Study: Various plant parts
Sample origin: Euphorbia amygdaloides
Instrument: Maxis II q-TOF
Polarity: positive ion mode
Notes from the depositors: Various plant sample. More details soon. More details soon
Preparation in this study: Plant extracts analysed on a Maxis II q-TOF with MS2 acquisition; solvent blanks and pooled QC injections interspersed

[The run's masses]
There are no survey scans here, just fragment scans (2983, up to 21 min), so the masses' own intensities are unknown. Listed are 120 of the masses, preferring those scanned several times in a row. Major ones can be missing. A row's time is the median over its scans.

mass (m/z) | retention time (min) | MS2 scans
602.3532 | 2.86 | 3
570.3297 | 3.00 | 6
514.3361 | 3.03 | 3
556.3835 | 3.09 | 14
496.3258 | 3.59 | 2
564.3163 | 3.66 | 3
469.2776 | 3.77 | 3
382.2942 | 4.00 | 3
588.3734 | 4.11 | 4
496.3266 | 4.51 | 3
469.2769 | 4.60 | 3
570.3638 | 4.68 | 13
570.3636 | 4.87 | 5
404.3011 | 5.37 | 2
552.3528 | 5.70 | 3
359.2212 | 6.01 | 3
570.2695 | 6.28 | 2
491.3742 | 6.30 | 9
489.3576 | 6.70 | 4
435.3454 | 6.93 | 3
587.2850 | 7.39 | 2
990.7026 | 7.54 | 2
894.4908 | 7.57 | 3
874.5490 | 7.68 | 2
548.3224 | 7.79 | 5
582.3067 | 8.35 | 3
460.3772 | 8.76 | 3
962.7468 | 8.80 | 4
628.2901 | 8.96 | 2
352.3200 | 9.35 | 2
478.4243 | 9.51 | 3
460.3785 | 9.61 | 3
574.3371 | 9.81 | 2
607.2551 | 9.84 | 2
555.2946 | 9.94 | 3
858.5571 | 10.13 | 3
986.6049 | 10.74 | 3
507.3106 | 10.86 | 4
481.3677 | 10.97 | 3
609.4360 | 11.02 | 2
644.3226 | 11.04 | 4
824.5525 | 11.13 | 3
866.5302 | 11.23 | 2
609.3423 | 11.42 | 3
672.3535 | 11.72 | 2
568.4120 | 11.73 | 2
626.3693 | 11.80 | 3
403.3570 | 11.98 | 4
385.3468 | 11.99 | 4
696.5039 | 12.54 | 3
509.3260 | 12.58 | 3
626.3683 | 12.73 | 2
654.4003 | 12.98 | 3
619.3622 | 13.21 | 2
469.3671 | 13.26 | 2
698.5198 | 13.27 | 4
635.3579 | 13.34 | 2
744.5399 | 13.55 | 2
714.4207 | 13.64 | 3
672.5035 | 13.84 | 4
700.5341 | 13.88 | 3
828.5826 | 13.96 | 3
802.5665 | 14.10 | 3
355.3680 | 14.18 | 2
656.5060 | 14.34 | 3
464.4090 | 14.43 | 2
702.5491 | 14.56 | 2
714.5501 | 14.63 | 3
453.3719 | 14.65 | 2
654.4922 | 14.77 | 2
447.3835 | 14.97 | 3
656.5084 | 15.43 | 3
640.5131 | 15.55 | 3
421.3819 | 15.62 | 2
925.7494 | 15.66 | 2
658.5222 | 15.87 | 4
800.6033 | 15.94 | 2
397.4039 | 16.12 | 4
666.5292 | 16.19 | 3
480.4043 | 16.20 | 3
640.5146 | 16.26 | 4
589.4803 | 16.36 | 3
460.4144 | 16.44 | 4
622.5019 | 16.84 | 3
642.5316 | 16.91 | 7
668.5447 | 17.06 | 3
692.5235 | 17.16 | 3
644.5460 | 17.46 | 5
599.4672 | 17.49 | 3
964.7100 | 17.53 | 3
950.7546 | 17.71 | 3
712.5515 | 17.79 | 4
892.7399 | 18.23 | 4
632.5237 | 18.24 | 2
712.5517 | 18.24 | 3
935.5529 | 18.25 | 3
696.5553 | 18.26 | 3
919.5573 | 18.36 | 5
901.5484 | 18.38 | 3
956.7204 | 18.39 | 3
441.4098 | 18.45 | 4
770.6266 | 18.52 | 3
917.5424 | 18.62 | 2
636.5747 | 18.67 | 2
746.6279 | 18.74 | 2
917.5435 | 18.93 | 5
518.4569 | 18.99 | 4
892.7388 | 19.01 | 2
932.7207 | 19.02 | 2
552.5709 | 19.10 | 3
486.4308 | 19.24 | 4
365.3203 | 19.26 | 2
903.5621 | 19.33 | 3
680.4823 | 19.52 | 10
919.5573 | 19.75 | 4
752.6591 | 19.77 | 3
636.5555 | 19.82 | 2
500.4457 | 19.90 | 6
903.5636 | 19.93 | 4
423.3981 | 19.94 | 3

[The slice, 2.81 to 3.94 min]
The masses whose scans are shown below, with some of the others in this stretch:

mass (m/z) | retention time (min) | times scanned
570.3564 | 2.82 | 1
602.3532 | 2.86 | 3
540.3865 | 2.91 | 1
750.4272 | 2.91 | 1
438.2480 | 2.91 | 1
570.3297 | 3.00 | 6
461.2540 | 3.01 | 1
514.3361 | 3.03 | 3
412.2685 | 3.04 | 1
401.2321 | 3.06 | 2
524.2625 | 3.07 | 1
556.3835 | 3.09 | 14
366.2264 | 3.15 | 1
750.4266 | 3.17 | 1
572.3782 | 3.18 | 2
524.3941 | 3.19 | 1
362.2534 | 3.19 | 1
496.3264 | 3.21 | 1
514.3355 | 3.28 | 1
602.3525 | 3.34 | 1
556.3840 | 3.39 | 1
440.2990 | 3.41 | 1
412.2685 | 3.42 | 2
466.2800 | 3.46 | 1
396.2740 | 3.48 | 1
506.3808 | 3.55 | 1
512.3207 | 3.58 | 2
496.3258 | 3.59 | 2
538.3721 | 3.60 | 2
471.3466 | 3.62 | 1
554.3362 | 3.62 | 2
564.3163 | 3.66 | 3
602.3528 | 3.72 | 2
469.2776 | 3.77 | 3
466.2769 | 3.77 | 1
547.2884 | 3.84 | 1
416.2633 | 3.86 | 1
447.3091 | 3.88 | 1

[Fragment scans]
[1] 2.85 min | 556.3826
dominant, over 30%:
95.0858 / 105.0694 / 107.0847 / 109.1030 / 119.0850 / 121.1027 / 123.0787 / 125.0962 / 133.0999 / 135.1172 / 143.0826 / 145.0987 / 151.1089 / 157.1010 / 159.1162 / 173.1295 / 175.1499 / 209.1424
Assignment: Ion formula probably C30H54NO8+. A better scan would help confirm this.

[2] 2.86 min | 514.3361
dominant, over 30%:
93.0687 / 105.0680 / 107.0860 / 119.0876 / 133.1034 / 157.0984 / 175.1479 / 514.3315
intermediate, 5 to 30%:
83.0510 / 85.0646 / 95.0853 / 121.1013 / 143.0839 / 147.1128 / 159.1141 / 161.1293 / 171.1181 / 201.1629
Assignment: Low-mass fragments fit 95.0853 C7H11+, 93.0687 C7H9+, 85.0646 C5H9O+. No confident formula. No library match.

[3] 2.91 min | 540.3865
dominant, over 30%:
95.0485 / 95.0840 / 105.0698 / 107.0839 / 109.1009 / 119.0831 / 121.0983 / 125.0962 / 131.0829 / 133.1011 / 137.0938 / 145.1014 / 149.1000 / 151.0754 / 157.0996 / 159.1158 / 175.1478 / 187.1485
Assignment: The ion is C30H54NO7+. A better scan would help confirm this.
Fragment ions:
- 95.0485: C6H7O+
- 95.0840: C7H11+
- 105.0698: C8H9+
- 109.1009: C8H13+
- 125.0962: C8H13O+
- 151.0754: C9H11O2+
- 157.0996: C12H13+
- 159.1158: C12H15+
- 175.1478: C13H19+

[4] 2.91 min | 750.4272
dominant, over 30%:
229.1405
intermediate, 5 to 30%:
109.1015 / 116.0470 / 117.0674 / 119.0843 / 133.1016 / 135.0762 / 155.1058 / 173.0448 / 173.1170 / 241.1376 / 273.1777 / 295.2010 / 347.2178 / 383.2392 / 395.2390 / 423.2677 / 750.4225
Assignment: Low-mass fragments fit 173.1170 C9H17O3+, 155.1058 C9H15O2+, 119.0843 C9H11+. No confident formula. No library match.

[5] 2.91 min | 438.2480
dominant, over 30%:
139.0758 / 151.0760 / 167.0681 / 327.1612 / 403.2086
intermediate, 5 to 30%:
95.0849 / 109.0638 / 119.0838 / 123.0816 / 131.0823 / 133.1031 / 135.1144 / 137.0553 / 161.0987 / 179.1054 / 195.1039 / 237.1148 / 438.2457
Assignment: Ion formula probably C23H36NO7+.

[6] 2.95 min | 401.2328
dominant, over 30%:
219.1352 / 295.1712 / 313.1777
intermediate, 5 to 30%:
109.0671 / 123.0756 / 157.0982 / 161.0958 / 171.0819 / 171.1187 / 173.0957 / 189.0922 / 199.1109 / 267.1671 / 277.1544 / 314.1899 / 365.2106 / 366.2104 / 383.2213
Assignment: Losses from the precursor: H2O to 383.2213, 2 H2O to 365.2106. No confident formula. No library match.

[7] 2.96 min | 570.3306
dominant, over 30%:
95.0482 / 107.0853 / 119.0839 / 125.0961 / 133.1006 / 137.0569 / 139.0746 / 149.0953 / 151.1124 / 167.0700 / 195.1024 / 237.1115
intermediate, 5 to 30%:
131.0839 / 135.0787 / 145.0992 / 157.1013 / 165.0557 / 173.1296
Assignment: Low-mass fragments fit 167.0700 C9H11O3+, 149.0953 C10H13O+, 125.0961 C8H13O+, 107.0853 C8H11+. No confident formula. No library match.

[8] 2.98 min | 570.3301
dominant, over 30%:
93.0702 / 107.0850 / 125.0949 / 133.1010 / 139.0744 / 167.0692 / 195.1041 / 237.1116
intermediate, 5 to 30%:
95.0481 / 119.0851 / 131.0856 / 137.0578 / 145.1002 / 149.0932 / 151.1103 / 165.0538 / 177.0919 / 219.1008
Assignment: Ion formula probably C29H48NO10+.
Fragment ions:
- 93.0702: C7H9+
- 95.0481: C6H7O+
- 107.0850: C8H11+
- 119.0851: C9H11+
- 125.0949: C8H13O+
- 131.0856: C10H11+
- 139.0744: C8H11O2+
- 145.1002: C11H13+
- 151.1103: C10H15O+
- 165.0538: C9H9O3+
- 167.0692: C9H11O3+
- 195.1041: C14H13N+•
- 219.1008: C13H15O3+
- 237.1116: C13H17O4+

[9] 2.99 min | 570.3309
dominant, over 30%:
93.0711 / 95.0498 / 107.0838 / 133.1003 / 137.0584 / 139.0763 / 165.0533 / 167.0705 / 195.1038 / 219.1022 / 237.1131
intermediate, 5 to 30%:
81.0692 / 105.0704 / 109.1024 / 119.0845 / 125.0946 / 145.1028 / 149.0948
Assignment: Low-mass fragments fit 119.0845 C9H11+, 81.0692 C6H9+. No confident formula. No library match.

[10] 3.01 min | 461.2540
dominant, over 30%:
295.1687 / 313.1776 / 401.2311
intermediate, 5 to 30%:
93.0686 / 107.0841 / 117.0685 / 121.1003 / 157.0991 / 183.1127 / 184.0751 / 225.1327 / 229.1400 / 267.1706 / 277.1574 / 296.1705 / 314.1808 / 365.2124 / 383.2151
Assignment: Ion formula probably C26H37O7+.
Fragment ions:
- 93.0686: C7H9+
- 107.0841: C8H11+
- 117.0685: C9H9+
- 225.1327: C9H21O6+
- 295.1687: C20H23O2+
- 313.1776: C20H25O3+
- 401.2311: C24H33O5+

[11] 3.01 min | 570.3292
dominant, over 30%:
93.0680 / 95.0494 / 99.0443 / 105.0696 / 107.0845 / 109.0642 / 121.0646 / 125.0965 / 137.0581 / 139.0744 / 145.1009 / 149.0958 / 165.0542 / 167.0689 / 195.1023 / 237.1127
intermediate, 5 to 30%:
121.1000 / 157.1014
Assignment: Ion formula probably C29H48NO10+.
Fragment ions:
- 95.0494: C6H7O+
- 99.0443: C5H7O2+
- 105.0696: C8H9+
- 107.0845: C8H11+
- 109.0642: C7H9O+
- 121.0646: C8H9O+
- 137.0581: C8H9O2+
- 139.0744: C8H11O2+
- 145.1009: C11H13+
- 149.0958: C10H13O+
- 165.0542: C9H9O3+
- 167.0689: C9H11O3+
- 195.1023: C14H13N+•
- 237.1127: C16H15NO+•

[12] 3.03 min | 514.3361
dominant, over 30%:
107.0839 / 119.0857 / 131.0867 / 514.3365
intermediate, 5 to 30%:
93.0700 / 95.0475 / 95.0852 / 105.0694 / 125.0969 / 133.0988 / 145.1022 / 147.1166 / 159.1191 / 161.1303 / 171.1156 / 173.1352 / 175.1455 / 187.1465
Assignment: Ion formula probably C27H48NO8+. A better scan would help confirm this.

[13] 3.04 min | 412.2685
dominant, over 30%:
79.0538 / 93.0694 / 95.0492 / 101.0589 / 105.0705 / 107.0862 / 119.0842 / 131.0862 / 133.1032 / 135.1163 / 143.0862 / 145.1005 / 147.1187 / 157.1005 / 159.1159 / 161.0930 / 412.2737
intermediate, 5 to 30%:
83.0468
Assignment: Low-mass fragments fit 159.1159 C12H15+, 157.1005 C12H13+, 145.1005 C11H13+, 135.1163 C10H15+, 119.0842 C9H11+, 95.0492 C6H7O+, 93.0694 C7H9+, 79.0538 C6H7+. No confident formula. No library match.

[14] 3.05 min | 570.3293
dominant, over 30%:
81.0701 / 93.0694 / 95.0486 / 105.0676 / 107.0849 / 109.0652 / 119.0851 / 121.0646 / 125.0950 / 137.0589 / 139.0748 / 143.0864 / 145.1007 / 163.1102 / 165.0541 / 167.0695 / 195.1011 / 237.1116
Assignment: Ion formula probably C29H48NO10+.
Fragment ions:
- 81.0701: C6H9+
- 93.0694: C7H9+
- 95.0486: C6H7O+
- 107.0849: C8H11+
- 119.0851: C9H11+
- 121.0646: C8H9O+
- 125.0950: C8H13O+
- 137.0589: C8H9O2+
- 139.0748: C8H11O2+
- 145.1007: C11H13+
- 163.1102: C11H15O+
- 165.0541: C9H9O3+
- 167.0695: C9H11O3+
- 195.1011: C11H15O3+
- 237.1116: C13H17O4+

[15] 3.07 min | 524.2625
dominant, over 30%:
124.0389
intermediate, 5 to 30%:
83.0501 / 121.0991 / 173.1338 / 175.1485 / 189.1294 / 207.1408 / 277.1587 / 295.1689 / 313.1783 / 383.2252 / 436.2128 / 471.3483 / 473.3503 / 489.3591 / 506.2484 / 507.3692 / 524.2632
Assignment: C30H38NO7+; most likely C30H37NO7 as [M+H]+. No structure assigned.
Possible structures for C30H37NO7 [M+H]+ (probability):
- CC1=CCCC2C1(C)C(OC(=O)c1cccnc1)C(OC(=O)C(C)C)C(C)(O)C2(C)C=CC1=CC(=O)OC1, p=0.13
- C=C1C(OC(=O)c2cccnc2)CCC2(C)CC(OC(C)=O)C3=C(C)C(=O)CC(C(OC(C)=O)C12)C3(C)C, p=0.05
- other, p=0.82
Fragment ions:
- 124.0389: C6H6NO2+
- 295.1689: C20H23O2+
- 313.1783: C20H25O3+
- 524.2632: C30H38NO7+ (precursor)

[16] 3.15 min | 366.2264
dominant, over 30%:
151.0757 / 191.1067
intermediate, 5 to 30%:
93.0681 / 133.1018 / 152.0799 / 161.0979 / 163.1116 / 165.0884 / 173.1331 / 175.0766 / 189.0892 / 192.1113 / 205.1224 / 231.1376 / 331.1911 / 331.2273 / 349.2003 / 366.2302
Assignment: The ion is C20H32NO5+. A better scan would help confirm this.

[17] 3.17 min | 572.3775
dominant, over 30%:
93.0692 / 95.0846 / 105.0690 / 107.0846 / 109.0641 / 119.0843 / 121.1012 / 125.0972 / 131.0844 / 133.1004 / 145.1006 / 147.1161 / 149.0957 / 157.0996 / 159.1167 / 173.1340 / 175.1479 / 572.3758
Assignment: The ion is C30H54NO9+.
Fragment ions:
- 93.0692: C7H9+
- 95.0846: C7H11+
- 105.0690: C8H9+
- 107.0846: C8H11+
- 109.0641: C7H9O+
- 119.0843: C9H11+
- 131.0844: C10H11+
- 145.1006: C11H13+
- 147.1161: C11H15+
- 149.0957: C10H13O+
- 157.0996: C12H13+
- 159.1167: C12H15+
- 175.1479: C13H19+
- 572.3758: C30H54NO9+ (precursor)

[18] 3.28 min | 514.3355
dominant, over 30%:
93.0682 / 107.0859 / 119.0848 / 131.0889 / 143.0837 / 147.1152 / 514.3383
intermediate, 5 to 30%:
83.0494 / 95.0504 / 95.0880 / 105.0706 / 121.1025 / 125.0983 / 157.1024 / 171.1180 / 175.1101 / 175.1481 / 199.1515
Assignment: Low-mass fragments fit 119.0848 C9H11+, 83.0494 C5H7O+. No confident formula. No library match.

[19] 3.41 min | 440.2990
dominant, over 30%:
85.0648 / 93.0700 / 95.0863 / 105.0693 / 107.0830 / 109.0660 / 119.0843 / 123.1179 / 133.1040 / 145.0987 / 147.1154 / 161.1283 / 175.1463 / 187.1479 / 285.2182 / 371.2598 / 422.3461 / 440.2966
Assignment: Ion formula probably C24H42NO6+.

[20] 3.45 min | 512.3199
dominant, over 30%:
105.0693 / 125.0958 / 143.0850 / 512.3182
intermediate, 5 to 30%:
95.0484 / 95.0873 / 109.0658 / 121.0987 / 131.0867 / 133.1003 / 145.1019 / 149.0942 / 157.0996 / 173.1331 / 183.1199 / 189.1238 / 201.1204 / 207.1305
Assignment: Ion formula probably C27H46NO8+.

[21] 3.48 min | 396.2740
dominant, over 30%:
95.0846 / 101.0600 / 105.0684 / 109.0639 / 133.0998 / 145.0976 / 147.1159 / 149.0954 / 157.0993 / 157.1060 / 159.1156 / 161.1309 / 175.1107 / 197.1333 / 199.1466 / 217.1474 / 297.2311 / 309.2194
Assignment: Ion formula probably C22H38NO5+.

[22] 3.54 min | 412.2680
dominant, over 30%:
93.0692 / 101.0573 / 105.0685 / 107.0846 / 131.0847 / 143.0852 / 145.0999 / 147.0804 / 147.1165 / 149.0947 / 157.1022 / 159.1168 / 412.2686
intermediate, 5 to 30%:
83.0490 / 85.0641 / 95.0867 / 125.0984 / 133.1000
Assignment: C22H38NO6+; most likely C22H34O6 as [M+NH4]+. No structure assigned. A better scan would help confirm this.
Possible structures for C22H34O6 [M+NH4]+ (probability):
- alcyonin, C=C1CC2OC(C3C(C(C)C)CC=C(C)C23)C(C)(O)C(OC(C)=O)CC1OO, p=0.13
- other, p=0.87
Fragment ions:
- 83.0490: C5H7O+
- 85.0641: C5H9O+
- 93.0692: C7H9+
- 105.0685: C8H9+
- 107.0846: C8H11+
- 131.0847: C10H11+
- 143.0852: C11H11+
- 145.0999: C11H13+
- 147.0804: C10H11O+
- 147.1165: C11H15+
- 149.0947: C10H13O+
- 159.1168: C12H15+
- 412.2686: C22H38NO6+ (precursor)

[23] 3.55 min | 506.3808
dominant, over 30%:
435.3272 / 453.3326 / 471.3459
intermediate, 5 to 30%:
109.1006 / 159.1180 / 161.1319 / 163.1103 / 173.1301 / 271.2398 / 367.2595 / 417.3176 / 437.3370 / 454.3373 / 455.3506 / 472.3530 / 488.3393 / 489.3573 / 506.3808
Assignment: Ion formula probably C30H52NO5+. A better scan would help confirm this.
Fragment ions:
- 109.1006: C8H13+
- 163.1103: C11H15O+
- 271.2398: C20H31+
- 453.3326: C30H45O3+
- 471.3459: C30H47O4+
- 472.3530: C30H48O4+•
- 506.3808: C30H52NO5+ (precursor)

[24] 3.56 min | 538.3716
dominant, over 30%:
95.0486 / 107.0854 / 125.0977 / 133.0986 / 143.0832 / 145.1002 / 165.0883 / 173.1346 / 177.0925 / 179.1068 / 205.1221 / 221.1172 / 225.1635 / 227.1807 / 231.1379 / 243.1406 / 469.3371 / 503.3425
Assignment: Ion formula probably C30H52NO7+.

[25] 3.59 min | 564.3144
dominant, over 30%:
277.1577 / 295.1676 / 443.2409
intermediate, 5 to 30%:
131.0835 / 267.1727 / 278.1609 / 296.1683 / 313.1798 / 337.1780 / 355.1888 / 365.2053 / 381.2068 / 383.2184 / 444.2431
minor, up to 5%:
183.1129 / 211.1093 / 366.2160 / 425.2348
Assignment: C30H46NO9+; most likely C30H42O9 as [M+NH4]+. No structure assigned. Likely class: Prenol lipids.
Fragment ions:
- 267.1727: C19H23O+
- 277.1577: C20H21O+
- 295.1676: C20H23O2+
- 355.1888: C22H27O4+
- 383.2184: C24H31O4+
- 443.2409: C26H35O6+

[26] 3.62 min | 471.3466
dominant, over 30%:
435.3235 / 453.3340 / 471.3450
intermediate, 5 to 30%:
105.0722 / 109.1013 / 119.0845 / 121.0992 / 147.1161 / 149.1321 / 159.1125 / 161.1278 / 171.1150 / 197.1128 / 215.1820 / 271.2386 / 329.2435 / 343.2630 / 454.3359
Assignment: The ion is C30H47O4+.

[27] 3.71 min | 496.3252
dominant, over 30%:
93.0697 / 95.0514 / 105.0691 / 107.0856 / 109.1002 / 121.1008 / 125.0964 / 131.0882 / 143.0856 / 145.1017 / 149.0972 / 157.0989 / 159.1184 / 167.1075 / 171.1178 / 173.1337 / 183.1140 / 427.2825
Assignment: Low-mass fragments fit 109.1002 C8H13+, 107.0856 C8H11+, 105.0691 C8H9+, 93.0697 C7H9+. No confident formula. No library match.

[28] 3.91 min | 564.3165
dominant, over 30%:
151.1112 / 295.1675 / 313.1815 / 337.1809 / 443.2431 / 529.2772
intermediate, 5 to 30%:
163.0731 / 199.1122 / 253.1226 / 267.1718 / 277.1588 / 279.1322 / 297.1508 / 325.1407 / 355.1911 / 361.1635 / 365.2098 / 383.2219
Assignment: Ion formula probably C30H46NO9+.
Fragment ions:
- 151.1112: C10H15O+
- 267.1718: C19H23O+
- 295.1675: C20H23O2+
- 297.1508: C22H19N+•
- 361.1635: C20H25O6+
- 383.2219: C27H29NO+•
- 443.2431: C29H33NO3+•
- 529.2772: C30H41O8+

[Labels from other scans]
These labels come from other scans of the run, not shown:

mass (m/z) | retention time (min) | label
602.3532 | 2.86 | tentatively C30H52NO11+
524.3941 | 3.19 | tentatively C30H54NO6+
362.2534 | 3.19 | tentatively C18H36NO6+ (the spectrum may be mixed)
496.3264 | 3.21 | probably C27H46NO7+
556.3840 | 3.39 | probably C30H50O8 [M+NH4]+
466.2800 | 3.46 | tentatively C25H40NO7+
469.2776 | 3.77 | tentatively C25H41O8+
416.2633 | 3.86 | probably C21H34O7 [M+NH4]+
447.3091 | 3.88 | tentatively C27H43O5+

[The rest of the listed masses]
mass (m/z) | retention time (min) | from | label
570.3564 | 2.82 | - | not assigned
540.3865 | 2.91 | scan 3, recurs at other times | probably C30H54NO7+ (perhaps background, or a peak's tail)
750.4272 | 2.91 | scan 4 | not assigned
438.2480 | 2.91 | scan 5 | tentatively C23H36NO7+
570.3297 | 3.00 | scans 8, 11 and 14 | tentatively C29H48NO10+
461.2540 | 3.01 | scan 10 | tentatively C26H37O7+
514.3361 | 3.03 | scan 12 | tentatively C27H48NO8+
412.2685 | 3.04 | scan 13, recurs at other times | not assigned (perhaps background, or a peak's tail)
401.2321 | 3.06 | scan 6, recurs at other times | not assigned (perhaps background, or a peak's tail)
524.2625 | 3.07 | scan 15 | probably C30H37NO7 [M+H]+
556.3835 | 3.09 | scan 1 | tentatively C30H54NO8+
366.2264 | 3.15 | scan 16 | probably C20H32NO5+
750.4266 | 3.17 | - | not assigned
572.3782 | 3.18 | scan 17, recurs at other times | C30H54NO9+ (perhaps background, or a peak's tail)
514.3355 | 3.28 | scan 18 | not assigned
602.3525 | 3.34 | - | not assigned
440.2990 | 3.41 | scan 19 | tentatively C24H42NO6+
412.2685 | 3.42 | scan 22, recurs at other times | probably C22H34O6 [M+NH4]+ (perhaps background, or a peak's tail)
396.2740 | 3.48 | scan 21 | tentatively C22H38NO5+
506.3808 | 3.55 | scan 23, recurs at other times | tentatively C30H52NO5+ (perhaps background, or a peak's tail)
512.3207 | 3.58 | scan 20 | tentatively C27H46NO8+
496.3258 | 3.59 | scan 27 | not assigned
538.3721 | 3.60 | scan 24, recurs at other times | tentatively C30H52NO7+ (perhaps background, or a peak's tail)
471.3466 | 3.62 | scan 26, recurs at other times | probably C30H47O4+ (perhaps background, or a peak's tail)
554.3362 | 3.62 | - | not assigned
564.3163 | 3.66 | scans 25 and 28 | probably C30H42O9 [M+NH4]+
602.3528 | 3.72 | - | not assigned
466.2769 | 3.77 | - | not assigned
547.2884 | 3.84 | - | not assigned